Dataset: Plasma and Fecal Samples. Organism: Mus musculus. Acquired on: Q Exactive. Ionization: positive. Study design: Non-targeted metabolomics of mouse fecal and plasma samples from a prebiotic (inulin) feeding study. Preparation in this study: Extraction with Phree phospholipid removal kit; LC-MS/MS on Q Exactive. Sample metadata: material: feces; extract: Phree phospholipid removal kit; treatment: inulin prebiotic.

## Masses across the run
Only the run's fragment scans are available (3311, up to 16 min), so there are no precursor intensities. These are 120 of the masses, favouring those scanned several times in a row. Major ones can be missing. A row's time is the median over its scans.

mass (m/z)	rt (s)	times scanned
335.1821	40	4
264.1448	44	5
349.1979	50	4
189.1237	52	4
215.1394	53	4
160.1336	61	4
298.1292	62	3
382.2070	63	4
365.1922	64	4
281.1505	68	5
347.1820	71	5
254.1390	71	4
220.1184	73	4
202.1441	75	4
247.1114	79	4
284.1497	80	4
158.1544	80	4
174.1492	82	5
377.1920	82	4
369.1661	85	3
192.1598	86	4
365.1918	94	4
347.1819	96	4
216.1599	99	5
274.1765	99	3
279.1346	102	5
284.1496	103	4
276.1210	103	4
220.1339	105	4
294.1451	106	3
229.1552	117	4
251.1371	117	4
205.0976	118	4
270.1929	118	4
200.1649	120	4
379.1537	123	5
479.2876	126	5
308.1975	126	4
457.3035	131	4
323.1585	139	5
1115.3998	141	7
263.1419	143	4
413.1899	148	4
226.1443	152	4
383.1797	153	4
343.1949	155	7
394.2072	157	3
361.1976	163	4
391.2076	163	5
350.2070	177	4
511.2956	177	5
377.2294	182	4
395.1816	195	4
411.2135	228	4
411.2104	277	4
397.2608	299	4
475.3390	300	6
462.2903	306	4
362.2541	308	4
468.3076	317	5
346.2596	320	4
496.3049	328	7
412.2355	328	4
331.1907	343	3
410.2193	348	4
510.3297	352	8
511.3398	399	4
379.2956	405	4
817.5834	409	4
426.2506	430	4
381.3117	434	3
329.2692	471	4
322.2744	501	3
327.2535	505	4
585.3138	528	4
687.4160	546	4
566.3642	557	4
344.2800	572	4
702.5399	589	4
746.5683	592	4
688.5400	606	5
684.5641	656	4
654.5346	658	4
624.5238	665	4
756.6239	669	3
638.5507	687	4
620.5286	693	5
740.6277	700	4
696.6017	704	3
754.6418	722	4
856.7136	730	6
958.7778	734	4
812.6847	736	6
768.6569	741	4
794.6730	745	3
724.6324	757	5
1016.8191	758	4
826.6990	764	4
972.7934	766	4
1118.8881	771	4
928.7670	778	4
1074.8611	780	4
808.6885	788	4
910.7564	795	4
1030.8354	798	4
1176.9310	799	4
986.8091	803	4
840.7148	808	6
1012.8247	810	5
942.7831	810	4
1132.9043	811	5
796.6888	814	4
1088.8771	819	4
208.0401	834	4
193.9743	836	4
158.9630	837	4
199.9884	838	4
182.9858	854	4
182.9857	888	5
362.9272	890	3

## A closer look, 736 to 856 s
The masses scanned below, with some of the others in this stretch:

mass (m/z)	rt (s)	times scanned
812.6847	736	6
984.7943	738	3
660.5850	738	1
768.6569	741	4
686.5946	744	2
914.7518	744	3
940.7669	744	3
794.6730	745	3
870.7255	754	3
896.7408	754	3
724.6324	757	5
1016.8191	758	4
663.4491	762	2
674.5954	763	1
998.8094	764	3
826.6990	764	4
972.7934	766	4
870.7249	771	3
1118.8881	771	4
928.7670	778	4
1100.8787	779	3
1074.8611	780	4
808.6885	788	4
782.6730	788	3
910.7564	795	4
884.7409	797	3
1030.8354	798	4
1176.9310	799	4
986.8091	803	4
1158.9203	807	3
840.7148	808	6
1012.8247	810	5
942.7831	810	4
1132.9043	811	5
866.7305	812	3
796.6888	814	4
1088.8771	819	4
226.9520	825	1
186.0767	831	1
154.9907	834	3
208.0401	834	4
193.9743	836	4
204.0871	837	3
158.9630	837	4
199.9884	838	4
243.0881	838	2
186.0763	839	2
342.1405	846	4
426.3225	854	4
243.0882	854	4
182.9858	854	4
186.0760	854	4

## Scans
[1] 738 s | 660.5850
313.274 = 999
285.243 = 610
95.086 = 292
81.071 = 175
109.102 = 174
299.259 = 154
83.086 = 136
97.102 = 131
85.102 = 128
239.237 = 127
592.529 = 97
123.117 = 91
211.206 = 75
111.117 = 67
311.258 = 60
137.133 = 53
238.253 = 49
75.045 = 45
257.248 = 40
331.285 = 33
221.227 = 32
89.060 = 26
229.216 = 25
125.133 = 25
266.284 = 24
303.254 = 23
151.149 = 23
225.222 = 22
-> Low-mass fragments fit 137.133 C10H17+, 123.117 C9H15+, 111.117 C8H15+, 109.102 C8H13+, 97.102 C7H13+, 95.086 C7H11+, 85.102 C6H13+, 83.086 C6H11+, 81.071 C6H9+.

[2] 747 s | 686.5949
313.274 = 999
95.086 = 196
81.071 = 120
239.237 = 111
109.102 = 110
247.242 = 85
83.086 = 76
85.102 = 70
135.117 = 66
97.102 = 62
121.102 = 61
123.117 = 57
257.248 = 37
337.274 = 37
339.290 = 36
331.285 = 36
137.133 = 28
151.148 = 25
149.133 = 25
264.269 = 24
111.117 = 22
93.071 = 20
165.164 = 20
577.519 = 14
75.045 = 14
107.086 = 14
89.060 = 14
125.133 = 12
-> Best ion formula, uncertain: C40H80NO7+. Confidence 0.85.
Peaks: 81.071 C6H9+; 83.086 C6H11+; 85.102 C6H13+; 95.086 C7H11+; 97.102 C7H13+; 109.102 C8H13+; 121.102 C9H13+; 123.117 C9H15+; 135.117 C10H15+; 239.237 C16H31O+; 247.242 C18H31+; 313.274 C19H37O3+

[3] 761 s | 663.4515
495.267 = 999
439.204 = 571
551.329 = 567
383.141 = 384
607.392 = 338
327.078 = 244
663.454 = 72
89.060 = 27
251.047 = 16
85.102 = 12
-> Tris(2,4-di-tert-butylphenyl)phosphate, C42H63O4P, [M+H]+, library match (level 2). SMILES CC(C)(C)c1ccc(OP(=O)(Oc2ccc(C(C)(C)C)cc2C(C)(C)C)Oc2ccc(C(C)(C)C)cc2C(C)(C)C)c(C(C)(C)C)c1.
Peaks: 383.141 C22H24O4P+; 439.204 C26H32O4P+; 495.267 C30H40O4P+; 551.329 C34H48O4P+; 607.392 C38H56O4P+ loss of C4H8; 663.454 precursor

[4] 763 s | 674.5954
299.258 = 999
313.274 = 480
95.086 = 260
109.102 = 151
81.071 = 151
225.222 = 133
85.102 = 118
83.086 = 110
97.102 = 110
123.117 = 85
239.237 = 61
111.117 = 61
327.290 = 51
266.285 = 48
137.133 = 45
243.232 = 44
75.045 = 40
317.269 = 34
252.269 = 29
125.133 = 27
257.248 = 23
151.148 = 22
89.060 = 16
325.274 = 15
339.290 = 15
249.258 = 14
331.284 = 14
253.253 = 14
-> Best ion formula, uncertain: C39H80NO7+.
Peaks: 81.071 C6H9+; 83.086 C6H11+; 85.102 C6H13+; 95.086 C7H11+; 97.102 C7H13+; 109.102 C8H13+; 111.117 C8H15+; 123.117 C9H15+; 137.133 C10H17+; 225.222 C15H29O+; 239.237 C16H31O+; 243.232 C15H31O2+; 266.285 C18H36N+; 299.258 C18H35O3+; 313.274 C19H37O3+; 327.290 C20H39O3+

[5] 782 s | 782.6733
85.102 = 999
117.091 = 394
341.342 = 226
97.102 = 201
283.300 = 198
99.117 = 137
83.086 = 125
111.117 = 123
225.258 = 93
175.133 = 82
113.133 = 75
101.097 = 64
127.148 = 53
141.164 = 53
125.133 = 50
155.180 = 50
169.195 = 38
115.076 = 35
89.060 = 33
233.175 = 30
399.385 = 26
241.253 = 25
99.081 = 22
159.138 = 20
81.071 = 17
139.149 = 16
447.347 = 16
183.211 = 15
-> C43H92NO10+; most likely C43H88O10 as [M+NH4]+. No structure assigned. Confidence 0.90. Likely class: Organooxygen compounds.
Peaks: 83.086 C6H11+; 85.102 C6H13+; 97.102 C7H13+; 99.117 C7H15+; 101.097 C6H13O+; 111.117 C8H15+; 113.133 C8H17+; 117.091 C6H13O2+; 125.133 C9H17+; 127.148 C9H19+; 141.164 C10H21+; 155.180 C11H23+; 175.133 C9H19O3+; 225.258 C16H33+; 283.300 C19H39O+; 341.342 C22H45O2+
Possible structures for C43H88O10 [M+NH4]+ (probability): CCCCCCCCCCCCCCCCOCC(C)OCC(C)OCC(C)OCC(C)OCC(C)OCC(C)OCC(C)OCC(C)OCC(C)O (in silico): 19%; not listed: 81%

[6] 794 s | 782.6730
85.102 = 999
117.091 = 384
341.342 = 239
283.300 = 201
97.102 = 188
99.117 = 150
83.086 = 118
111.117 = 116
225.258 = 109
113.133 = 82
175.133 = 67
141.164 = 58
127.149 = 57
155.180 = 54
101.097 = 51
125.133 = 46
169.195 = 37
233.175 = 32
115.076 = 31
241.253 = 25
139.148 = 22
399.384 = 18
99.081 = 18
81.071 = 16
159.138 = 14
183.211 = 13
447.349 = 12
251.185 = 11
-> C43H92NO10+; most likely C43H88O10 as [M+NH4]+. No structure assigned. Confidence 0.90. Likely class: Organooxygen compounds.
Peaks: 83.086 C6H11+; 85.102 C6H13+; 97.102 C7H13+; 99.117 C7H15+; 101.097 C6H13O+; 111.117 C8H15+; 113.133 C8H17+; 117.091 C6H13O2+; 125.133 C9H17+; 127.149 C9H19+; 141.164 C10H21+; 155.180 C11H23+; 175.133 C9H19O3+; 225.258 C16H33+; 283.300 C19H39O+; 341.342 C22H45O2+
Possible structures for C43H88O10 [M+NH4]+ (probability): CCCCCCCCCCCCCCCCOCC(C)OCC(C)OCC(C)OCC(C)OCC(C)OCC(C)OCC(C)OCC(C)OCC(C)O (in silico): 19%; not listed: 81%

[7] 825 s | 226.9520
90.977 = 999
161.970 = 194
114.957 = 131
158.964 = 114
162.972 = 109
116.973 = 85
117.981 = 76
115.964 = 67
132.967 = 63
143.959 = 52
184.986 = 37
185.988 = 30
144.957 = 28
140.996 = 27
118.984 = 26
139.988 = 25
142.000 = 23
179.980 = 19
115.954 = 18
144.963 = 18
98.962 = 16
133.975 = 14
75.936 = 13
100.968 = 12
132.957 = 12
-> Likely salt cluster ion. Confidence 0.80.

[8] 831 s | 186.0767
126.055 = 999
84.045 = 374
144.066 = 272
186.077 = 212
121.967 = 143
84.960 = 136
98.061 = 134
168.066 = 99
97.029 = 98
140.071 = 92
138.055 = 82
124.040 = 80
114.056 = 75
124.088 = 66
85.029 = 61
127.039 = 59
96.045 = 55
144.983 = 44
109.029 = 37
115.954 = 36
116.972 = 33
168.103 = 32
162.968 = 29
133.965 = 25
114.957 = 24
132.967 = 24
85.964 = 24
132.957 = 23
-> The ion is C8H12NO4+. Confidence 1.00.
Peaks: 84.045 C4H6NO+; 85.029 C4H5O2+; 96.045 C5H6NO+ loss of C3H6O3; 97.029 C5H5O2+ loss of C3H7NO2; 98.061 C5H8NO+ loss of C3H4O3; 114.056 C5H8NO2+ loss of C3H4O2; 124.040 C6H6NO2+ loss of C2H6O2; 126.055 C6H8NO2+ loss of C2H4O2; 127.039 C6H7O3+ loss of C2H5NO; 138.055 C7H8NO2+ loss of CH4O2; 140.071 C7H10NO2+ loss of CH2O2; 144.066 C6H10NO3+ loss of C2H2O; 168.066 C8H10NO3+ loss of H2O; 186.077 precursor

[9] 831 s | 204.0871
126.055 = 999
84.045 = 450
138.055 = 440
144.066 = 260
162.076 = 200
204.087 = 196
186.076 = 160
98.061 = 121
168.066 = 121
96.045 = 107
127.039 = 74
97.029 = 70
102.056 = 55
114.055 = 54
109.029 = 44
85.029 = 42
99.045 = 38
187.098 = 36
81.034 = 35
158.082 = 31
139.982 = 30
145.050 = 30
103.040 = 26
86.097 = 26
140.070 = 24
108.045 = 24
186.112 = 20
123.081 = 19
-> Neutral formula C8H15NO6 ([M+H-H2O]+); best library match N-acetylglucosamine, SMILES CC(O)=NC1C(O)OC(CO)C(O)C1O. Could also be N-Acetyl-D-Mannosamine (CC(=O)NC(C=O)C(O)C(O)C(O)CO).
Peaks: 81.034 C5H5O+; 84.045 C4H6NO+; 96.045 C5H6NO+; 97.029 C5H5O2+; 98.061 C5H8NO+; 99.045 C5H7O2+; 108.045 C6H6NO+; 109.029 C6H5O2+; 114.055 C5H8NO2+ loss of C3H6O3; 126.055 C6H8NO2+ loss of C2H6O3; 127.039 C6H7O3+ loss of C2H7NO2; 138.055 C7H8NO2+; 144.066 C6H10NO3+ loss of C2H4O2; 162.076 C6H12NO4+ loss of C2H2O; 168.066 C8H10NO3+ loss of 2 H2O; 186.076 C8H12NO4+ loss of H2O; 204.087 precursor

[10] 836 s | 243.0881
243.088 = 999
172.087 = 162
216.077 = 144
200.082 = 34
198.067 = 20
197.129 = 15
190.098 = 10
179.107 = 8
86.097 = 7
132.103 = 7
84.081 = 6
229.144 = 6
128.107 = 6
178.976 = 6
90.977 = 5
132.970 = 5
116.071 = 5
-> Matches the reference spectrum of lumichrome. Formula C12H10N4O2, ion [M+H]+, structure Cc1cc2nc3[nH]c(=O)[nH]c(=O)c3nc2cc1C.
Peaks: 172.087 C10H10N3+ loss of C2HNO2; 198.067 C11H8N3O+ loss of CH3NO; 200.082 C11H10N3O+ loss of HNCO; 216.077 C11H10N3O2+ loss of HCN; 243.088 precursor

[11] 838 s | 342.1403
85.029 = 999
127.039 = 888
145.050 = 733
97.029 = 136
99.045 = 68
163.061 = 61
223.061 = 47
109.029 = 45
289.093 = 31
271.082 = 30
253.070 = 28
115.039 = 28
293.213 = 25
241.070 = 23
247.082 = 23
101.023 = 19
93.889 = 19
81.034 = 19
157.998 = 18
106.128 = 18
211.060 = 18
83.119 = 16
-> C12H24NO10+; most likely C12H20O10 as [M+NH4]+. No structure assigned. Confidence 1.00.
Peaks: 85.029 C4H5O2+; 97.029 C5H5O2+; 99.045 C5H7O2+; 109.029 C6H5O2+; 127.039 C6H7O3+; 145.050 C6H9O4+; 163.061 C6H11O5+; 223.061 C11H11O5+
Possible structures for C12H20O10 [M+NH4]+ (probability): bis-fructose 2',1:2,1'-dianhydride, OCC1OC2(COC3(CO2)OC(CO)C(O)C3O)C(O)C1O: 11%; OCC1OC(O)C(O)C(O)C1OC1OC2COC(C2O)C1O: 10%; OCC1OC2OCC3(OCC(O)C(O)C3O)OC2C(O)C1O: 10%; OCC1OC2OC3C(OC(CO)C(O)C3O)OC2C(O)C1O: 10%; OCC1OC2OCC3(OC(CO)C(O)C3O)OC2C(O)C1O: 9%; not listed: 50%

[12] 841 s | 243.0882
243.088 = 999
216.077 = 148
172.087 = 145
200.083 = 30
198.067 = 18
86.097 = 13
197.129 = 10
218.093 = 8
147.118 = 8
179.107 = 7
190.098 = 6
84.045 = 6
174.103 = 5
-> [M+H]+ of lumichrome (C12H10N4O2); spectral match. Cc1cc2nc3[nH]c(=O)[nH]c(=O)c3nc2cc1C. Belongs to Pteridines and derivatives.
Peaks: 172.087 C10H10N3+ loss of C2HNO2; 198.067 C11H8N3O+ loss of CH3NO; 200.083 C11H10N3O+ loss of HNCO; 216.077 C11H10N3O2+ loss of HCN; 243.088 precursor

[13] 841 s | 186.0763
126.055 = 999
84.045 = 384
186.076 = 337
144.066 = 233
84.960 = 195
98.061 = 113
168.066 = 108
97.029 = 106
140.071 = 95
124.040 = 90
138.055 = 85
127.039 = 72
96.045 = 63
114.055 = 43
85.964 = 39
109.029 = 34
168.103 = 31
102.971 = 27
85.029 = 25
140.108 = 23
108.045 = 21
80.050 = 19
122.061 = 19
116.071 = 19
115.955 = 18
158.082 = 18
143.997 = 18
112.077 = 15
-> The ion is C8H12NO4+. Confidence 1.00.
Peaks: 84.045 C4H6NO+; 96.045 C5H6NO+ loss of C3H6O3; 97.029 C5H5O2+ loss of C3H7NO2; 98.061 C5H8NO+ loss of C3H4O3; 114.055 C5H8NO2+ loss of C3H4O2; 124.040 C6H6NO2+ loss of C2H6O2; 126.055 C6H8NO2+ loss of C2H4O2; 127.039 C6H7O3+ loss of C2H5NO; 138.055 C7H8NO2+ loss of CH4O2; 140.071 C7H10NO2+ loss of CH2O2; 144.066 C6H10NO3+ loss of C2H2O; 168.066 C8H10NO3+ loss of H2O; 186.076 precursor

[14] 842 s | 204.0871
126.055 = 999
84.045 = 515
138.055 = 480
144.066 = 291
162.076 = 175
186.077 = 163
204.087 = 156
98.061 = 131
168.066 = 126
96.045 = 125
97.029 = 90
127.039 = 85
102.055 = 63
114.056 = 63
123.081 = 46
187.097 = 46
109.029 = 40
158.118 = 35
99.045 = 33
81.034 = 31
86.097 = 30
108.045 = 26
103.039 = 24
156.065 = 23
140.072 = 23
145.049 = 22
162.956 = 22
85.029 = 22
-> Putatively N-acetylglucosamine (C8H15NO6, [M+H-H2O]+): CC(O)=NC1C(O)OC(CO)C(O)C1O Ambiguous: N-Acetyl-D-Mannosamine (CC(=O)NC(C=O)C(O)C(O)C(O)CO) fits too. (Organic oxygen compounds / Organooxygen compounds).
Peaks: 81.034 C5H5O+; 84.045 C4H6NO+; 96.045 C5H6NO+; 97.029 C5H5O2+; 98.061 C5H8NO+; 99.045 C5H7O2+; 108.045 C6H6NO+; 109.029 C6H5O2+; 114.056 C5H8NO2+ loss of C3H6O3; 126.055 C6H8NO2+ loss of C2H6O3; 127.039 C6H7O3+ loss of C2H7NO2; 138.055 C7H8NO2+; 144.066 C6H10NO3+ loss of C2H4O2; 162.076 C6H12NO4+ loss of C2H2O; 168.066 C8H10NO3+ loss of 2 H2O; 186.077 C8H12NO4+ loss of H2O; 204.087 precursor

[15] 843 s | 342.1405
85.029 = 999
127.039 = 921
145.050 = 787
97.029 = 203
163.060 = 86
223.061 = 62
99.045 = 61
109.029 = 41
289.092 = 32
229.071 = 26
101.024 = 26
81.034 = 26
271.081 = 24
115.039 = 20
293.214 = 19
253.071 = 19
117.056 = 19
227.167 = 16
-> C12H24NO10+; most likely C12H20O10 as [M+NH4]+. No structure assigned. Confidence 1.00.
Peaks: 85.029 C4H5O2+; 97.029 C5H5O2+; 99.045 C5H7O2+; 109.029 C6H5O2+; 127.039 C6H7O3+; 145.050 C6H9O4+; 163.060 C6H11O5+; 223.061 C11H11O5+
Possible structures for C12H20O10 [M+NH4]+ (probability): bis-fructose 2',1:2,1'-dianhydride, OCC1OC2(COC3(CO2)OC(CO)C(O)C3O)C(O)C1O: 11%; OCC1OC(O)C(O)C(O)C1OC1OC2COC(C2O)C1O: 10%; OCC1OC2OCC3(OCC(O)C(O)C3O)OC2C(O)C1O: 10%; OCC1OC2OC3C(OC(CO)C(O)C3O)OC2C(O)C1O: 10%; OCC1OC2OCC3(OC(CO)C(O)C3O)OC2C(O)C1O: 9%; not listed: 50%

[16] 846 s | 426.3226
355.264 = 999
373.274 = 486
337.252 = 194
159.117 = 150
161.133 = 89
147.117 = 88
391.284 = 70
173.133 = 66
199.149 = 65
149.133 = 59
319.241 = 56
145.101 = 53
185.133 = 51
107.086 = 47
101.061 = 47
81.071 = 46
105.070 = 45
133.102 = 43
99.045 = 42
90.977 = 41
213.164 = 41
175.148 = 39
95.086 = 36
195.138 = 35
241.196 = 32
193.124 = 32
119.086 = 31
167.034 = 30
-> Muricholic acid, CC(CCC(=O)O)C1CCC2C3C(O)C(O)C4CC(O)CCC4(C)C3CCC12C or a close isomer (C24H40O5, [M+NH4]+). Confidence 0.92. Likely class: Steroids and steroid derivatives.
Peaks: 81.071 C6H9+; 99.045 C5H7O2+; 101.061 C5H9O2+; 105.070 C8H9+; 107.086 C8H11+; 133.102 C10H13+; 145.101 C11H13+; 147.117 C11H15+; 149.133 C11H17+; 159.117 C12H15+; 161.133 C12H17+; 173.133 C13H17+; 185.133 C14H17+; 199.149 C15H19+; 213.164 C16H21+; 337.252 C24H33O+; 355.264 C24H35O2+; 373.274 C24H37O3+ loss of 2 H2O + NH3; 391.284 C24H39O4+ loss of H2O + NH3
Possible structures for C24H40O5 [M+NH4]+ (probability): Muricholic acid, CC(CCC(=O)O)C1CCC2C3C(O)C(O)C4CC(O)CCC4(C)C3CCC12C: 35%; CC(CCC(=O)O)C1CCC2C3C(O)CC4CC(O)CCC4(C)C3C(O)CC12C: 5%; not listed: 60%

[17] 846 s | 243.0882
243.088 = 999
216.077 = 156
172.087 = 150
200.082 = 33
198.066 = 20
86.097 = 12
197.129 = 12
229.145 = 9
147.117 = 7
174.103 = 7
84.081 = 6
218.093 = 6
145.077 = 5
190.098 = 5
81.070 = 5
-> Putatively lumichrome (C12H10N4O2, [M+H]+): Cc1cc2nc3[nH]c(=O)[nH]c(=O)c3nc2cc1C No standard was run, so an isomer is possible.
Peaks: 172.087 C10H10N3+ loss of C2HNO2; 198.066 C11H8N3O+ loss of CH3NO; 200.082 C11H10N3O+ loss of HNCO; 216.077 C11H10N3O2+ loss of HCN; 243.088 precursor

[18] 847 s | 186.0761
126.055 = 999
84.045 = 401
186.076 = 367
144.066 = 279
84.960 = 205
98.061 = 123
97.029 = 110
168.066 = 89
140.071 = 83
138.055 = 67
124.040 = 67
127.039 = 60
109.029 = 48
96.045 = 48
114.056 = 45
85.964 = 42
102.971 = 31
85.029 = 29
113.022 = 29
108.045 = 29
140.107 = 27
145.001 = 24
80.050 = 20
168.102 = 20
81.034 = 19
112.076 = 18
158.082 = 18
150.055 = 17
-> The ion is C8H12NO4+. Confidence 1.00.
Peaks: 84.045 C4H6NO+; 96.045 C5H6NO+ loss of C3H6O3; 97.029 C5H5O2+ loss of C3H7NO2; 98.061 C5H8NO+ loss of C3H4O3; 109.029 C6H5O2+ loss of C2H7NO2; 114.056 C5H8NO2+ loss of C3H4O2; 124.040 C6H6NO2+ loss of C2H6O2; 126.055 C6H8NO2+ loss of C2H4O2; 127.039 C6H7O3+ loss of C2H5NO; 138.055 C7H8NO2+ loss of CH4O2; 140.071 C7H10NO2+ loss of CH2O2; 144.066 C6H10NO3+ loss of C2H2O; 168.066 C8H10NO3+ loss of H2O; 186.076 precursor

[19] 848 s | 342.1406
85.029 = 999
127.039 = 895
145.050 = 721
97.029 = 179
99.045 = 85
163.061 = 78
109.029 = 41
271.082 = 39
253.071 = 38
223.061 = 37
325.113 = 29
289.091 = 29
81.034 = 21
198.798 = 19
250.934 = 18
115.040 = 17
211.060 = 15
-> C12H24NO10+; most likely C12H20O10 as [M+NH4]+. No structure assigned. Confidence 1.00.
Peaks: 85.029 C4H5O2+; 97.029 C5H5O2+; 99.045 C5H7O2+; 109.029 C6H5O2+; 127.039 C6H7O3+; 145.050 C6H9O4+; 163.061 C6H11O5+
Possible structures for C12H20O10 [M+NH4]+ (probability): bis-fructose 2',1:2,1'-dianhydride, OCC1OC2(COC3(CO2)OC(CO)C(O)C3O)C(O)C1O: 11%; OCC1OC(O)C(O)C(O)C1OC1OC2COC(C2O)C1O: 10%; OCC1OC2OCC3(OCC(O)C(O)C3O)OC2C(O)C1O: 10%; OCC1OC2OC3C(OC(CO)C(O)C3O)OC2C(O)C1O: 10%; OCC1OC2OCC3(OC(CO)C(O)C3O)OC2C(O)C1O: 9%; not listed: 50%

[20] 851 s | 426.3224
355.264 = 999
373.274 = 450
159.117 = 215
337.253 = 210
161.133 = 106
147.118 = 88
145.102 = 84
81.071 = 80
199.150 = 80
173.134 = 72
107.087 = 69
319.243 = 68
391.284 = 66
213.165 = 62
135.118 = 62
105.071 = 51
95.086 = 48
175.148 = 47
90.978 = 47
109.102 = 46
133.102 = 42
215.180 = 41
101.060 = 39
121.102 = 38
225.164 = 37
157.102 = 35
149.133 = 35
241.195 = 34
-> Muricholic acid, CC(CCC(=O)O)C1CCC2C3C(O)C(O)C4CC(O)CCC4(C)C3CCC12C or a close isomer (C24H40O5, [M+NH4]+). Confidence 0.94. Likely class: Steroids and steroid derivatives.
Peaks: 81.071 C6H9+; 95.086 C7H11+; 105.071 C8H9+; 107.087 C8H11+; 109.102 C8H13+; 133.102 C10H13+; 135.118 C10H15+; 145.102 C11H13+; 147.118 C11H15+; 159.117 C12H15+; 161.133 C12H17+; 173.134 C13H17+; 175.148 C13H19+; 199.150 C15H19+; 213.165 C16H21+; 215.180 C16H23+; 337.253 C24H33O+; 355.264 C24H35O2+; 373.274 C24H37O3+ loss of 2 H2O + NH3; 391.284 C24H39O4+ loss of H2O + NH3
Possible structures for C24H40O5 [M+NH4]+ (probability): Muricholic acid, CC(CCC(=O)O)C1CCC2C3C(O)C(O)C4CC(O)CCC4(C)C3CCC12C: 36%; CC(CCC(=O)O)C1CCC2C3C(O)CC4CC(O)CCC4(C)C3C(O)CC12C: 5%; not listed: 59%

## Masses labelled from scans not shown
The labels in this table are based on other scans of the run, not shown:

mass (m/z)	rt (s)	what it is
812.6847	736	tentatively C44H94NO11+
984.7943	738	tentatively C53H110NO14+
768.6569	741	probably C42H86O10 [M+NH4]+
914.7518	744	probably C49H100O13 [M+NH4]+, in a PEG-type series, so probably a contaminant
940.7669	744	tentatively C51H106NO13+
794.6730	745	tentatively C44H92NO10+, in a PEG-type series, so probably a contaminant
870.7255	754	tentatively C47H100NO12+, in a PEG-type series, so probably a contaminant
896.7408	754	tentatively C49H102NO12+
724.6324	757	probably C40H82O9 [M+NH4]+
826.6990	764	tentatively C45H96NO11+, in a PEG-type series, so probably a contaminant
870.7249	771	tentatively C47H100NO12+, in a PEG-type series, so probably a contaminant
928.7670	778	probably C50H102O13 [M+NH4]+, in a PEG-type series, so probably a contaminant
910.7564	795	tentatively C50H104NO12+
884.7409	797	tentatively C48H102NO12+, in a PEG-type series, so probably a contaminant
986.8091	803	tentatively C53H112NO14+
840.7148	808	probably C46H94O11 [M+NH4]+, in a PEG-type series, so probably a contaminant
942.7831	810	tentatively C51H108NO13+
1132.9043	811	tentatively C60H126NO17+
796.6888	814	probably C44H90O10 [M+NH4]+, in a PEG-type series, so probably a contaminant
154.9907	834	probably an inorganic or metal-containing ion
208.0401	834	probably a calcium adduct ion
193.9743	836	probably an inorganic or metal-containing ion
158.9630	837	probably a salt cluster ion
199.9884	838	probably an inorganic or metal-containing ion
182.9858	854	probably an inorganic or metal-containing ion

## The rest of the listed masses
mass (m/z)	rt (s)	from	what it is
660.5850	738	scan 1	unknown
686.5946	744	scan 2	tentatively C40H80NO7+
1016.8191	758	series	likely an ethoxylated polymer, in a series with steps of C2H4O
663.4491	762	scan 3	putatively Tris(2,4-di-tert-butylphenyl)phosphate, C42H63O4P [M+H]+, usually a lab contaminant
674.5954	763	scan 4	tentatively C39H80NO7+
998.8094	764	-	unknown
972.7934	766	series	likely an ethoxylated polymer, in a series with steps of C2H4O
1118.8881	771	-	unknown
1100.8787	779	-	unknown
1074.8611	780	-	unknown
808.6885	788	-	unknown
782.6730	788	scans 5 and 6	probably C43H88O10 [M+NH4]+, in a PEG-type series, so probably a contaminant
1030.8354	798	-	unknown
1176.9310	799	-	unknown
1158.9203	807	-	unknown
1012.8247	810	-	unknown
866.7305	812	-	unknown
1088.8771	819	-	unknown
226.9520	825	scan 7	probably a salt cluster ion
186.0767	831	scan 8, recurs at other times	C8H12NO4+ (perhaps background, or a peak's tail)
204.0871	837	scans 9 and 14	putatively N-acetylglucosamine or an isomer, C8H15NO6 [M+H-H2O]+
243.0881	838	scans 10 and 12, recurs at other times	putatively lumichrome, C12H10N4O2 [M+H]+ (perhaps background, or a peak's tail)
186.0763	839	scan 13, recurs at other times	C8H12NO4+ (perhaps background, or a peak's tail)
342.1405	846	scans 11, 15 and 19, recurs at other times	probably C12H20O10 [M+NH4]+ (perhaps background, or a peak's tail)
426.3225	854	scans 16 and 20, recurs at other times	Muricholic acid or an isomer, C24H40O5 [M+NH4]+ (perhaps background, or a peak's tail)
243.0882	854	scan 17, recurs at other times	putatively lumichrome, C12H10N4O2 [M+H]+ (perhaps background, or a peak's tail)
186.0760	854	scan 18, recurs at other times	C8H12NO4+ (perhaps background, or a peak's tail)